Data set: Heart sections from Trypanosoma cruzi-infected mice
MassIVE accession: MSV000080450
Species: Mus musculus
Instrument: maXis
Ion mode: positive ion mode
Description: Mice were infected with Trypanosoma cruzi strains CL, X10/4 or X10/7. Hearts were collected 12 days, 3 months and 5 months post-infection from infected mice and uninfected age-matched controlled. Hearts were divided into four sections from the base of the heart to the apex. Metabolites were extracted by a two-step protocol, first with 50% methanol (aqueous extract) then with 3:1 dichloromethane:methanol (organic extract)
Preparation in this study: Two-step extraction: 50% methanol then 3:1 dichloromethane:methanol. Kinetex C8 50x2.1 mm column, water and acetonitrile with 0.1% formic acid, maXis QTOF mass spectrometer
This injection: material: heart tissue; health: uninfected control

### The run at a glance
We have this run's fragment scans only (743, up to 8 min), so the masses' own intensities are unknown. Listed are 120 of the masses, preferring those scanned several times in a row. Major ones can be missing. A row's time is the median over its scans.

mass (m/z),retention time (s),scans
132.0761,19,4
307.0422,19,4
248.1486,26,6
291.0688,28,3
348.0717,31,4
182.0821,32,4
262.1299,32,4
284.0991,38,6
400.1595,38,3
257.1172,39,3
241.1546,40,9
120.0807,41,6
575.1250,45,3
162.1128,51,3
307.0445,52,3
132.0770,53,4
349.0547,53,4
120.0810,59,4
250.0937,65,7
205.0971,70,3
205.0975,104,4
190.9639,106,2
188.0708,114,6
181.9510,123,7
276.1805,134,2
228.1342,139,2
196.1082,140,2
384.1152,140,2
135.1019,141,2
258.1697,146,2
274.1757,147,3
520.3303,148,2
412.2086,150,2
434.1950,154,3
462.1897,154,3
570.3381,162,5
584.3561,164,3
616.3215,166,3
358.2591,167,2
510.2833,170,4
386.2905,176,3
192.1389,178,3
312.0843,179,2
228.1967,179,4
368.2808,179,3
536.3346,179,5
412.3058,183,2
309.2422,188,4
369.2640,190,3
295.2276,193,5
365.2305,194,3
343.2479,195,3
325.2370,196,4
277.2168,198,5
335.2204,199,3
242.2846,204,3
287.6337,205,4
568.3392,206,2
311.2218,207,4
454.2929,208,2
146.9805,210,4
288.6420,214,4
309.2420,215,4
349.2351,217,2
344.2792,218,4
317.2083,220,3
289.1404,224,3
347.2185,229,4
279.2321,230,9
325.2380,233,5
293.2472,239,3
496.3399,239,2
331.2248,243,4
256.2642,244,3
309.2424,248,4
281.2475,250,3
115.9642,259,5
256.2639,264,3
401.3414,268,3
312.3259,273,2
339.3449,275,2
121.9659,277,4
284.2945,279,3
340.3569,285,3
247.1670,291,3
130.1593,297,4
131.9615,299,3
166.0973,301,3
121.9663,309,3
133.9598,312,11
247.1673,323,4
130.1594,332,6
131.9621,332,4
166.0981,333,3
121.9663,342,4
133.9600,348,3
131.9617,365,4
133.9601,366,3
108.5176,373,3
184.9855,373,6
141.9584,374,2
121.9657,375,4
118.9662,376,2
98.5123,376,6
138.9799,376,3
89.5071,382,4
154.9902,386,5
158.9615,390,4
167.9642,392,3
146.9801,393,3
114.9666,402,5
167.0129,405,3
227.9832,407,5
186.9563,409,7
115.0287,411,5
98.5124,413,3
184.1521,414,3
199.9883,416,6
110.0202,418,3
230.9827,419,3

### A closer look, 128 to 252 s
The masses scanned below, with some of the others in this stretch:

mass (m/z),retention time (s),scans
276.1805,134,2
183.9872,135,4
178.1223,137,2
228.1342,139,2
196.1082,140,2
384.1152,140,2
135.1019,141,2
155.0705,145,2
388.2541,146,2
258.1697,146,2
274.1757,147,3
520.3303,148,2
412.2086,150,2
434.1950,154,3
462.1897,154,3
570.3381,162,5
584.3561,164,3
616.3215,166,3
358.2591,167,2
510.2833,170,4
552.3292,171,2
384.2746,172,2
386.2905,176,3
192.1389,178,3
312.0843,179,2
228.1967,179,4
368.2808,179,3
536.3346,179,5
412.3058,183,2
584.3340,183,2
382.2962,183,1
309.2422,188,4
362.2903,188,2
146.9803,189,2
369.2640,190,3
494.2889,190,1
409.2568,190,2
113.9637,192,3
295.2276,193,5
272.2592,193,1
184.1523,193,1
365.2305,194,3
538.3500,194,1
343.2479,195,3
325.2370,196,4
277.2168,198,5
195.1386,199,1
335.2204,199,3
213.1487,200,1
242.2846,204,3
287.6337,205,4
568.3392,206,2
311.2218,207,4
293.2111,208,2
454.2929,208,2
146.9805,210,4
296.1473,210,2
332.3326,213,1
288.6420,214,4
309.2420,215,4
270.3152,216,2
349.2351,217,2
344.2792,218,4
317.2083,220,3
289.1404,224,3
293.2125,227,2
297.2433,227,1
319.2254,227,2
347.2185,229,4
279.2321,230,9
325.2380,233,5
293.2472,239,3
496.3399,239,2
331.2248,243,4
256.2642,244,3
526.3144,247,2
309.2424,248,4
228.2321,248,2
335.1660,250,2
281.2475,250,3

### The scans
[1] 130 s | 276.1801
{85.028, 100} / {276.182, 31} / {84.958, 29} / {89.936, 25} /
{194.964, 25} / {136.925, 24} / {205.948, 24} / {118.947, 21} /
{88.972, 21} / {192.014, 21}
The ion is C13H26NO5+. This scan alone may not settle the call. Some main peaks are unassigned, so the spectrum may be mixed.

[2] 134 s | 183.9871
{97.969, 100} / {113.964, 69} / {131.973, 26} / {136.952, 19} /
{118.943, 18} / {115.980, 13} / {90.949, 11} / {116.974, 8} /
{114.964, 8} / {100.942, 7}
Likely inorganic or metal-containing ion. This scan alone may not settle the call.

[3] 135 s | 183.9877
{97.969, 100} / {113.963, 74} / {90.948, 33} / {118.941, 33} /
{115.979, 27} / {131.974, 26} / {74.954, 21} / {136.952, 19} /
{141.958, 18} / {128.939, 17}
Likely inorganic or metal-containing ion.

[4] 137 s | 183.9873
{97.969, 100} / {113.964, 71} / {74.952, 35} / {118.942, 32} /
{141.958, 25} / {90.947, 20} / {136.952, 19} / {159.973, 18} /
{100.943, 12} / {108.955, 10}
Likely inorganic or metal-containing ion.

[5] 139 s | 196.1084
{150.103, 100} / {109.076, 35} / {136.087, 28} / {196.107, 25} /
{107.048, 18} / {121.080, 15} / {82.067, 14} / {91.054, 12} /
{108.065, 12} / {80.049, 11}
Ion C9H14N3O2+, likely [M+H]+ of C9H13N3O2; structure open.
Peak assignments:
- 80.049 C5H6N+
- 82.067 C5H8N+
- 91.054 C7H7+
- 107.048 C7H7O+ (loss of C2H7N3O)
- 109.076 C6H9N2+ (loss of C3H5NO2)
- 136.087 C7H10N3+ (loss of C2H4O2)
- 150.103 C8H12N3+ (loss of CH2O2)
- 196.107 C9H14N3O2+ (precursor)

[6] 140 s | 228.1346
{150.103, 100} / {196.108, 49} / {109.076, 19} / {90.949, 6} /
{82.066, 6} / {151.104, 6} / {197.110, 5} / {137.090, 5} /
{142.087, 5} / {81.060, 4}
Tentative composition C10H18N3O3+. This scan alone may not settle the call.
Peak assignments:
- 82.066 C5H8N+
- 109.076 C6H9N2+
- 142.087 C7H12NO2+ (loss of C3H6N2O)
- 150.103 C8H12N3+ (loss of C2H6O3)
- 196.108 C9H14N3O2+ (loss of CH4O)

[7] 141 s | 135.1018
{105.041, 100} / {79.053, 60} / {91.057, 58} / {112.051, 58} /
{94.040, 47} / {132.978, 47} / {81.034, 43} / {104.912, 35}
Ion C6H15O3+, likely [M+H]+ of C6H14O3; structure open. Some main peaks are unassigned, so the spectrum may be mixed.

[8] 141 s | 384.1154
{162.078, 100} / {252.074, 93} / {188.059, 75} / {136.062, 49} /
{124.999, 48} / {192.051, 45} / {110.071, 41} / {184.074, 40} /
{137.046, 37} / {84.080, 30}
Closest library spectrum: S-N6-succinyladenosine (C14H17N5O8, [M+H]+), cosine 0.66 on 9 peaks; too weak to name it. Neutral losses: C5H8O4 to 252.074. Low-mass fragments fit 84.080 C5H10N+.

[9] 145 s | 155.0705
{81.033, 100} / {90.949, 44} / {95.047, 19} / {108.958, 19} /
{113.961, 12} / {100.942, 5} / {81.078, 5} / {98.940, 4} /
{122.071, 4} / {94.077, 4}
Tentative composition C8H11O3+.
Peak assignments:
- 81.033 C5H5O+ (loss of C3H6O2)

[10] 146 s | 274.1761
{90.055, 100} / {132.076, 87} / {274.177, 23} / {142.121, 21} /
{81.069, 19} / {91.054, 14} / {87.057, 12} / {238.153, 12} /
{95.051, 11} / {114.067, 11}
Tentative composition C12H24N3O4+. Class: Carboxylic acids and derivatives. This scan alone may not settle the call.
Peak assignments:
- 81.069 C6H9+
- 87.057 C3H7N2O+
- 90.055 C3H8NO2+
- 91.054 C7H7+
- 114.067 C4H8N3O+
- 132.076 C4H10N3O2+
- 238.153 C12H20N3O2+ (loss of 2 H2O)
- 274.177 C12H24N3O4+ (precursor)

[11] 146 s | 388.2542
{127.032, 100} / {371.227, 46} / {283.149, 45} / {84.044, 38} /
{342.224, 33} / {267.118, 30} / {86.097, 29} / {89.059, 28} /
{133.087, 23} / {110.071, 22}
Tentative composition C16H38NO9+. This scan alone may not settle the call.

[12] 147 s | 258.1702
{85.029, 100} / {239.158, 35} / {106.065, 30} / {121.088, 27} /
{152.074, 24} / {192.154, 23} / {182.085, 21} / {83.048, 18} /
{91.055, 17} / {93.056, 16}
Ion C13H24NO4+, likely [M+H]+ of C13H23NO4; structure open. This scan alone may not settle the call.
Peak assignments:
- 83.048 C5H7O+
- 85.029 C4H5O2+
- 91.055 C7H7+
- 93.056 C3H9O3+
- 106.065 C7H8N+

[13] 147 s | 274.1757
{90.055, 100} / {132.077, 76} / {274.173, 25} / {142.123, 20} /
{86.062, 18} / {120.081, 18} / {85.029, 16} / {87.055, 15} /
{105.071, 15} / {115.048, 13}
Tentative composition C12H24N3O4+. This scan alone may not settle the call.
Peak assignments:
- 85.029 C4H5O2+
- 87.055 C3H7N2O+
- 90.055 C3H8NO2+
- 105.071 C8H9+
- 120.081 C8H10N+
- 132.077 C4H10N3O2+
- 142.123 C8H16NO+

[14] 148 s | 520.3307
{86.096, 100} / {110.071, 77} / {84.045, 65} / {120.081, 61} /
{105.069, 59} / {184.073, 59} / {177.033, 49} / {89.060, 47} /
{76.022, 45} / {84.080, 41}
Low-mass fragments fit 89.060 C4H9O2+, 86.096 C5H12N+, 84.080 C5H10N+, 84.045 C4H6NO+.

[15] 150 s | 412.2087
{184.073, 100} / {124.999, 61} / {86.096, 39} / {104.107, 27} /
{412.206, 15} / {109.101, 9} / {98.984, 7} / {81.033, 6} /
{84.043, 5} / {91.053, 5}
Tentatively the lipid LPC 9:1;O (C17H34NO8P, [M+H]+).
Peak assignments:
- 81.033 C5H5O+
- 84.043 C4H6NO+
- 86.096 C5H12N+
- 91.053 C7H7+
- 98.984 H4O4P+
- 104.107 C5H14NO+
- 109.101 C8H13+
- 124.999 C2H6O4P+
- 184.073 C5H15NO4P+
- 412.206 C17H35NO8P+ (precursor)

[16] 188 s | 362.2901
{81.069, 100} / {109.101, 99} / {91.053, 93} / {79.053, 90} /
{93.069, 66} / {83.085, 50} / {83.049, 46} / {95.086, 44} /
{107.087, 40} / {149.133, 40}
Likely the lipid FA 18:1;O3 methyl ester (C19H36O5, [M+NH4]+).
Peak assignments:
- 79.053 C6H7+
- 81.069 C6H9+
- 83.049 C5H7O+
- 83.085 C6H11+
- 91.053 C7H7+
- 93.069 C7H9+
- 95.086 C7H11+
- 107.087 C8H11+
- 109.101 C8H13+
- 149.133 C11H17+

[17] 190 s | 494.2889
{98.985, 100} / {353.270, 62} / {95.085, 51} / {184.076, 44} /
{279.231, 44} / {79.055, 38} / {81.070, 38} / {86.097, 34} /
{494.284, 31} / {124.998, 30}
The ion is C23H45NO8P+. This scan alone may not settle the call.
Peak assignments:
- 79.055 C6H7+
- 81.070 C6H9+
- 86.097 C5H12N+
- 95.085 C7H11+
- 98.985 H4O4P+
- 184.076 C12H10NO+
- 279.231 C18H31O2+
- 353.270 C21H37O4+
- 494.284 C23H45NO8P+ (precursor)

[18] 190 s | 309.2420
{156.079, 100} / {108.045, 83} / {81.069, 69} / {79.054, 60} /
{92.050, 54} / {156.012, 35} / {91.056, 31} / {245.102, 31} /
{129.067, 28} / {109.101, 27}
Tentative composition C19H33O3+. This scan alone may not settle the call. Some main peaks are unassigned, so the spectrum may be mixed.

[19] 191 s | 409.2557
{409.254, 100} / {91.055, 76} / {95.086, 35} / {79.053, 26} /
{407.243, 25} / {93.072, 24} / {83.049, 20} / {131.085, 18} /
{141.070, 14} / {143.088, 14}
Low-mass fragments fit 95.086 C7H11+, 93.072 C7H9+, 91.055 C7H7+.

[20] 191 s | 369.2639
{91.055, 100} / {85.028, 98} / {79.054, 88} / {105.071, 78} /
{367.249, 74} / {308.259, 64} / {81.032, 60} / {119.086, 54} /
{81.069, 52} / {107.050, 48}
Tentative composition C21H37O5+. Class: Fatty Acyls.
Peak assignments:
- 79.054 C6H7+
- 81.032 C5H5O+
- 81.069 C6H9+
- 85.028 C4H5O2+
- 91.055 C7H7+
- 105.071 C8H9+
- 107.050 C7H7O+
- 119.086 C9H11+

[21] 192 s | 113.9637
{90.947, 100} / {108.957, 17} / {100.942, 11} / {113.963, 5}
Reads as iron adduct ion (FeC2H4NO+). This scan alone may not settle the call.

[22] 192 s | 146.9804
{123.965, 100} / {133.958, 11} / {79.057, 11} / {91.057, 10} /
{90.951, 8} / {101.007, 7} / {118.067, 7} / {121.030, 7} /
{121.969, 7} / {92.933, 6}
Likely inorganic or metal-containing ion. This scan alone may not settle the call.

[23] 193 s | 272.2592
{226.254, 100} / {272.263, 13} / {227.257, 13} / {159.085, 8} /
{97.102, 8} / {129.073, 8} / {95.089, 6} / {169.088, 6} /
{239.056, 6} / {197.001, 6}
Ion C16H34NO2+, likely [M+H]+ of C16H33NO2; structure open.
Peak assignments:
- 97.102 C7H13+
- 226.254 C15H32N+ (loss of CH2O2)

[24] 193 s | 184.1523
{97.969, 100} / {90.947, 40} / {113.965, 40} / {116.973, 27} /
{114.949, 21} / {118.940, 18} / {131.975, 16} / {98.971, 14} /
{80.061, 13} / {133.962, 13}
Likely inorganic or metal-containing ion. This scan alone may not settle the call.

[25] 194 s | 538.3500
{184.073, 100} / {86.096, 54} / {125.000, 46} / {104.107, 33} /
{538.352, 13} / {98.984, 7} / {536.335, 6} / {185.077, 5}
Ion C26H53NO8P+, likely [M+H]+ of C26H52NO8P; structure open.
Peak assignments:
- 86.096 C5H12N+
- 98.984 H4O4P+
- 104.107 C5H14NO+
- 125.000 C2H6O4P+
- 184.073 C5H15NO4P+
- 538.352 C26H53NO8P+ (precursor)

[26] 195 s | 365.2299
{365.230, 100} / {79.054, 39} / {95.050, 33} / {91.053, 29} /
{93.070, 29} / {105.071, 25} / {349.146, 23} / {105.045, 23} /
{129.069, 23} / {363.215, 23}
The ion is C21H33O5+. This scan alone may not settle the call.

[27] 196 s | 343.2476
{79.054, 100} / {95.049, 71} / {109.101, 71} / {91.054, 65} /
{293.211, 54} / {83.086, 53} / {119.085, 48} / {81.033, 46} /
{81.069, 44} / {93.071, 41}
Ion C19H35O5+, likely [M+H]+ of C19H34O5; structure open.
Peak assignments:
- 79.054 C6H7+
- 81.033 C5H5O+
- 81.069 C6H9+
- 83.086 C6H11+
- 91.054 C7H7+
- 93.071 C7H9+
- 95.049 C6H7O+
- 109.101 C8H13+
- 119.085 C9H11+
- 293.211 C18H29O3+

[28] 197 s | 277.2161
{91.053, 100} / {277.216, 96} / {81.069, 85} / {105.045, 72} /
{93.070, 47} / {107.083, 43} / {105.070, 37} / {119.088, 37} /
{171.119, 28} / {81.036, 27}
The ion is C18H29O2+. This scan alone may not settle the call. Some main peaks are unassigned, so the spectrum may be mixed.

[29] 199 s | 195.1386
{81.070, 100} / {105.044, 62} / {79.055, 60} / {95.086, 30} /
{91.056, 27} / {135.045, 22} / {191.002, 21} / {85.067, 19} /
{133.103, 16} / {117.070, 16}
The ion is C12H19O2+. Some main peaks are unassigned, so the spectrum may be mixed.

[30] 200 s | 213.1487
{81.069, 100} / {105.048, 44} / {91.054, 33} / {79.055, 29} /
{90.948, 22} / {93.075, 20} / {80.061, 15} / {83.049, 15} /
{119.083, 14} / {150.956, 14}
Tentative composition C12H21O3+. Some main peaks are unassigned, so the spectrum may be mixed.

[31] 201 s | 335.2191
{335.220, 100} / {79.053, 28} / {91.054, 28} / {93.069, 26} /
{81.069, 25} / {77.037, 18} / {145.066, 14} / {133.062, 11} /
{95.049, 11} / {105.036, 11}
Ion C18H32NaO4+, likely [M+Na]+ of C18H32O4; structure open. Another ion of the same compound would help confirm this.
Peak assignments:
- 81.069 C6H9+
- 91.054 C7H7+
- 93.069 C7H9+
- 95.049 C6H7O+
- 133.062 C7H10NaO+
- 145.066 C10H9O+
- 335.220 C18H32NaO4+ (precursor)

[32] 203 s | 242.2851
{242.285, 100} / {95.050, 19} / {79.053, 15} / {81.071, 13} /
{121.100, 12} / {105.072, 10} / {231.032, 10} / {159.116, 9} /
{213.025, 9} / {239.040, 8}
Tentative composition C16H36N+.

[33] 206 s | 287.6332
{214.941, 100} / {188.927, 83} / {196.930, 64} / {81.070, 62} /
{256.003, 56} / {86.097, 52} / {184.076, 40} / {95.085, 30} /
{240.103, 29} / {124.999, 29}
Low-mass fragments fit 86.097 C5H12N+, 81.070 C6H9+.

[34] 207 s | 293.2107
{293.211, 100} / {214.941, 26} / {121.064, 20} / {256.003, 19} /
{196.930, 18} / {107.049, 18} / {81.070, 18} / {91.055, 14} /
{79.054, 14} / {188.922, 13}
Low-mass fragments fit 91.055 C7H7+.

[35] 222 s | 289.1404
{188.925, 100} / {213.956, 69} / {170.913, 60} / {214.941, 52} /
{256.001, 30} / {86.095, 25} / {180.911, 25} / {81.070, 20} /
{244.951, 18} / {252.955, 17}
Low-mass fragments fit 86.095 C5H12N+.

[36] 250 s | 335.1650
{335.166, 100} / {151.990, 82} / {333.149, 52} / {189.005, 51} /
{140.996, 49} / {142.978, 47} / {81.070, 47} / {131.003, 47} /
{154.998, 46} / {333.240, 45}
No confident match or formula.

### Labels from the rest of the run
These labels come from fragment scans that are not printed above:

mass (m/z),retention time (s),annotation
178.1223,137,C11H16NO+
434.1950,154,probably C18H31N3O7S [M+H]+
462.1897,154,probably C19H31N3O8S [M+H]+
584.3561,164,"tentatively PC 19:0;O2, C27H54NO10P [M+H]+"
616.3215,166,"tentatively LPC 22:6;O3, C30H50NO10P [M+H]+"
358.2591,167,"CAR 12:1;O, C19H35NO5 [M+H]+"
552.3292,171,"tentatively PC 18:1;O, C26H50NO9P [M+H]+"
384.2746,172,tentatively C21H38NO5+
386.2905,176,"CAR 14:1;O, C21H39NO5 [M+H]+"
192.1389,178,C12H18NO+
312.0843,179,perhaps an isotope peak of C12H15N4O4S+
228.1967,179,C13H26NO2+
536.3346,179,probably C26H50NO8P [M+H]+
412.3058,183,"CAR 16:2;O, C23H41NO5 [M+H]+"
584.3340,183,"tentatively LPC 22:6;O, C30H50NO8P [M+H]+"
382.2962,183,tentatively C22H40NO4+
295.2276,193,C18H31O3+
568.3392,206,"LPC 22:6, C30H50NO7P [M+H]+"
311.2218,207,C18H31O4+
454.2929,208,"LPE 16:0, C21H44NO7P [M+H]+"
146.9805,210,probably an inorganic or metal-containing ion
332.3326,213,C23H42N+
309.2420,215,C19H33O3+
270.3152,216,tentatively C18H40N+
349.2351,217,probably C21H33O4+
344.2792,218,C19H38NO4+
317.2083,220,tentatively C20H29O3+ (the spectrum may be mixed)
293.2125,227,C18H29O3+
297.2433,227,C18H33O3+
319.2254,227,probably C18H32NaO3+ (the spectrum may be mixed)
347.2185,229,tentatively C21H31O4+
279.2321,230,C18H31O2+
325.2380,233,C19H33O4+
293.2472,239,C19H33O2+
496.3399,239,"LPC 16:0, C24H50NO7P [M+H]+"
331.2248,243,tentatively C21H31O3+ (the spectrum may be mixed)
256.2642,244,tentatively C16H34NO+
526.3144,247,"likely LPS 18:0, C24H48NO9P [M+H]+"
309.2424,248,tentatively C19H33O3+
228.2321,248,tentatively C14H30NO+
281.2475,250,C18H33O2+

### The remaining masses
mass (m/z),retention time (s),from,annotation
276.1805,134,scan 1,probably C13H26NO5+ (the spectrum may be mixed)
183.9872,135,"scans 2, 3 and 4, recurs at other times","probably an inorganic or metal-containing ion (perhaps background, or a peak's tail)"
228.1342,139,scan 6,tentatively C10H18N3O3+
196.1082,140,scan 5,probably C9H13N3O2 [M+H]+
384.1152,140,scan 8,unassigned
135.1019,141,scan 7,probably C6H14O3 [M+H]+ (the spectrum may be mixed)
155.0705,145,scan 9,tentatively C8H11O3+
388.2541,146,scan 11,tentatively C16H38NO9+
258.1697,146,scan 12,probably C13H23NO4 [M+H]+
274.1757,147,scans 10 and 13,tentatively C12H24N3O4+
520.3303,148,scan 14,unassigned
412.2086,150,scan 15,"tentatively LPC 9:1;O, C17H34NO8P [M+H]+"
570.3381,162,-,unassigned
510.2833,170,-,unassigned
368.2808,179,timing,probably [M+H-H2O]+ of the molecule that gives 386.2905 (CAR 14:1;O)
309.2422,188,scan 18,tentatively C19H33O3+ (the spectrum may be mixed)
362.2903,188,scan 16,"likely FA 18:1;O3 methyl ester, C19H36O5 [M+NH4]+"
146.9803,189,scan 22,probably an inorganic or metal-containing ion
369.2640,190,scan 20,tentatively C21H37O5+
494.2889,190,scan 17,probably C23H45NO8P+
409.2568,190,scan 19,unassigned
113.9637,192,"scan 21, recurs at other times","probably an iron adduct ion (perhaps background, or a peak's tail)"
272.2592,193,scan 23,probably C16H33NO2 [M+H]+
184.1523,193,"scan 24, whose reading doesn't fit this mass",unassigned
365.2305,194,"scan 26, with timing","probably C21H33O5+, though it may just be [M+Na]+ of the molecule that gives 343.2479 (C19H34O5)"
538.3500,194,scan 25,probably C26H52NO8P [M+H]+
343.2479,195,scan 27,probably C19H34O5 [M+H]+
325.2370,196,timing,probably [M+H-H2O]+ of the molecule that gives 343.2479 (C19H34O5)
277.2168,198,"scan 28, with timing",probably [M+H-2H2O]+ of the molecule that gives 335.2204 (C18H32O4)
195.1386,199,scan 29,probably C12H19O2+ (the spectrum may be mixed)
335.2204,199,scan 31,probably C18H32O4 [M+Na]+
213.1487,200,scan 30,tentatively C12H21O3+ (the spectrum may be mixed)
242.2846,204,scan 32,tentatively C16H36N+
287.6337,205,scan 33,unassigned
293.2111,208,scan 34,unassigned
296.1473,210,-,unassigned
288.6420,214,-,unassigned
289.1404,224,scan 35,unassigned
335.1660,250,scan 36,unassigned

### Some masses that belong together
- At 176 s, 2 masses probably come from one molecule, CAR 14:1;O (C21H39NO5): 386.2905 [M+H]+ and 368.2808 [M+H-H2O]+.
- At 195 s, 2 masses probably come from one molecule, C19H34O5: 343.2479 [M+H]+ and 325.2370 [M+H-H2O]+.
- At 199 s, 2 masses probably come from one molecule, C18H32O4: 335.2204 [M+Na]+ and 277.2168 [M+H-2H2O]+.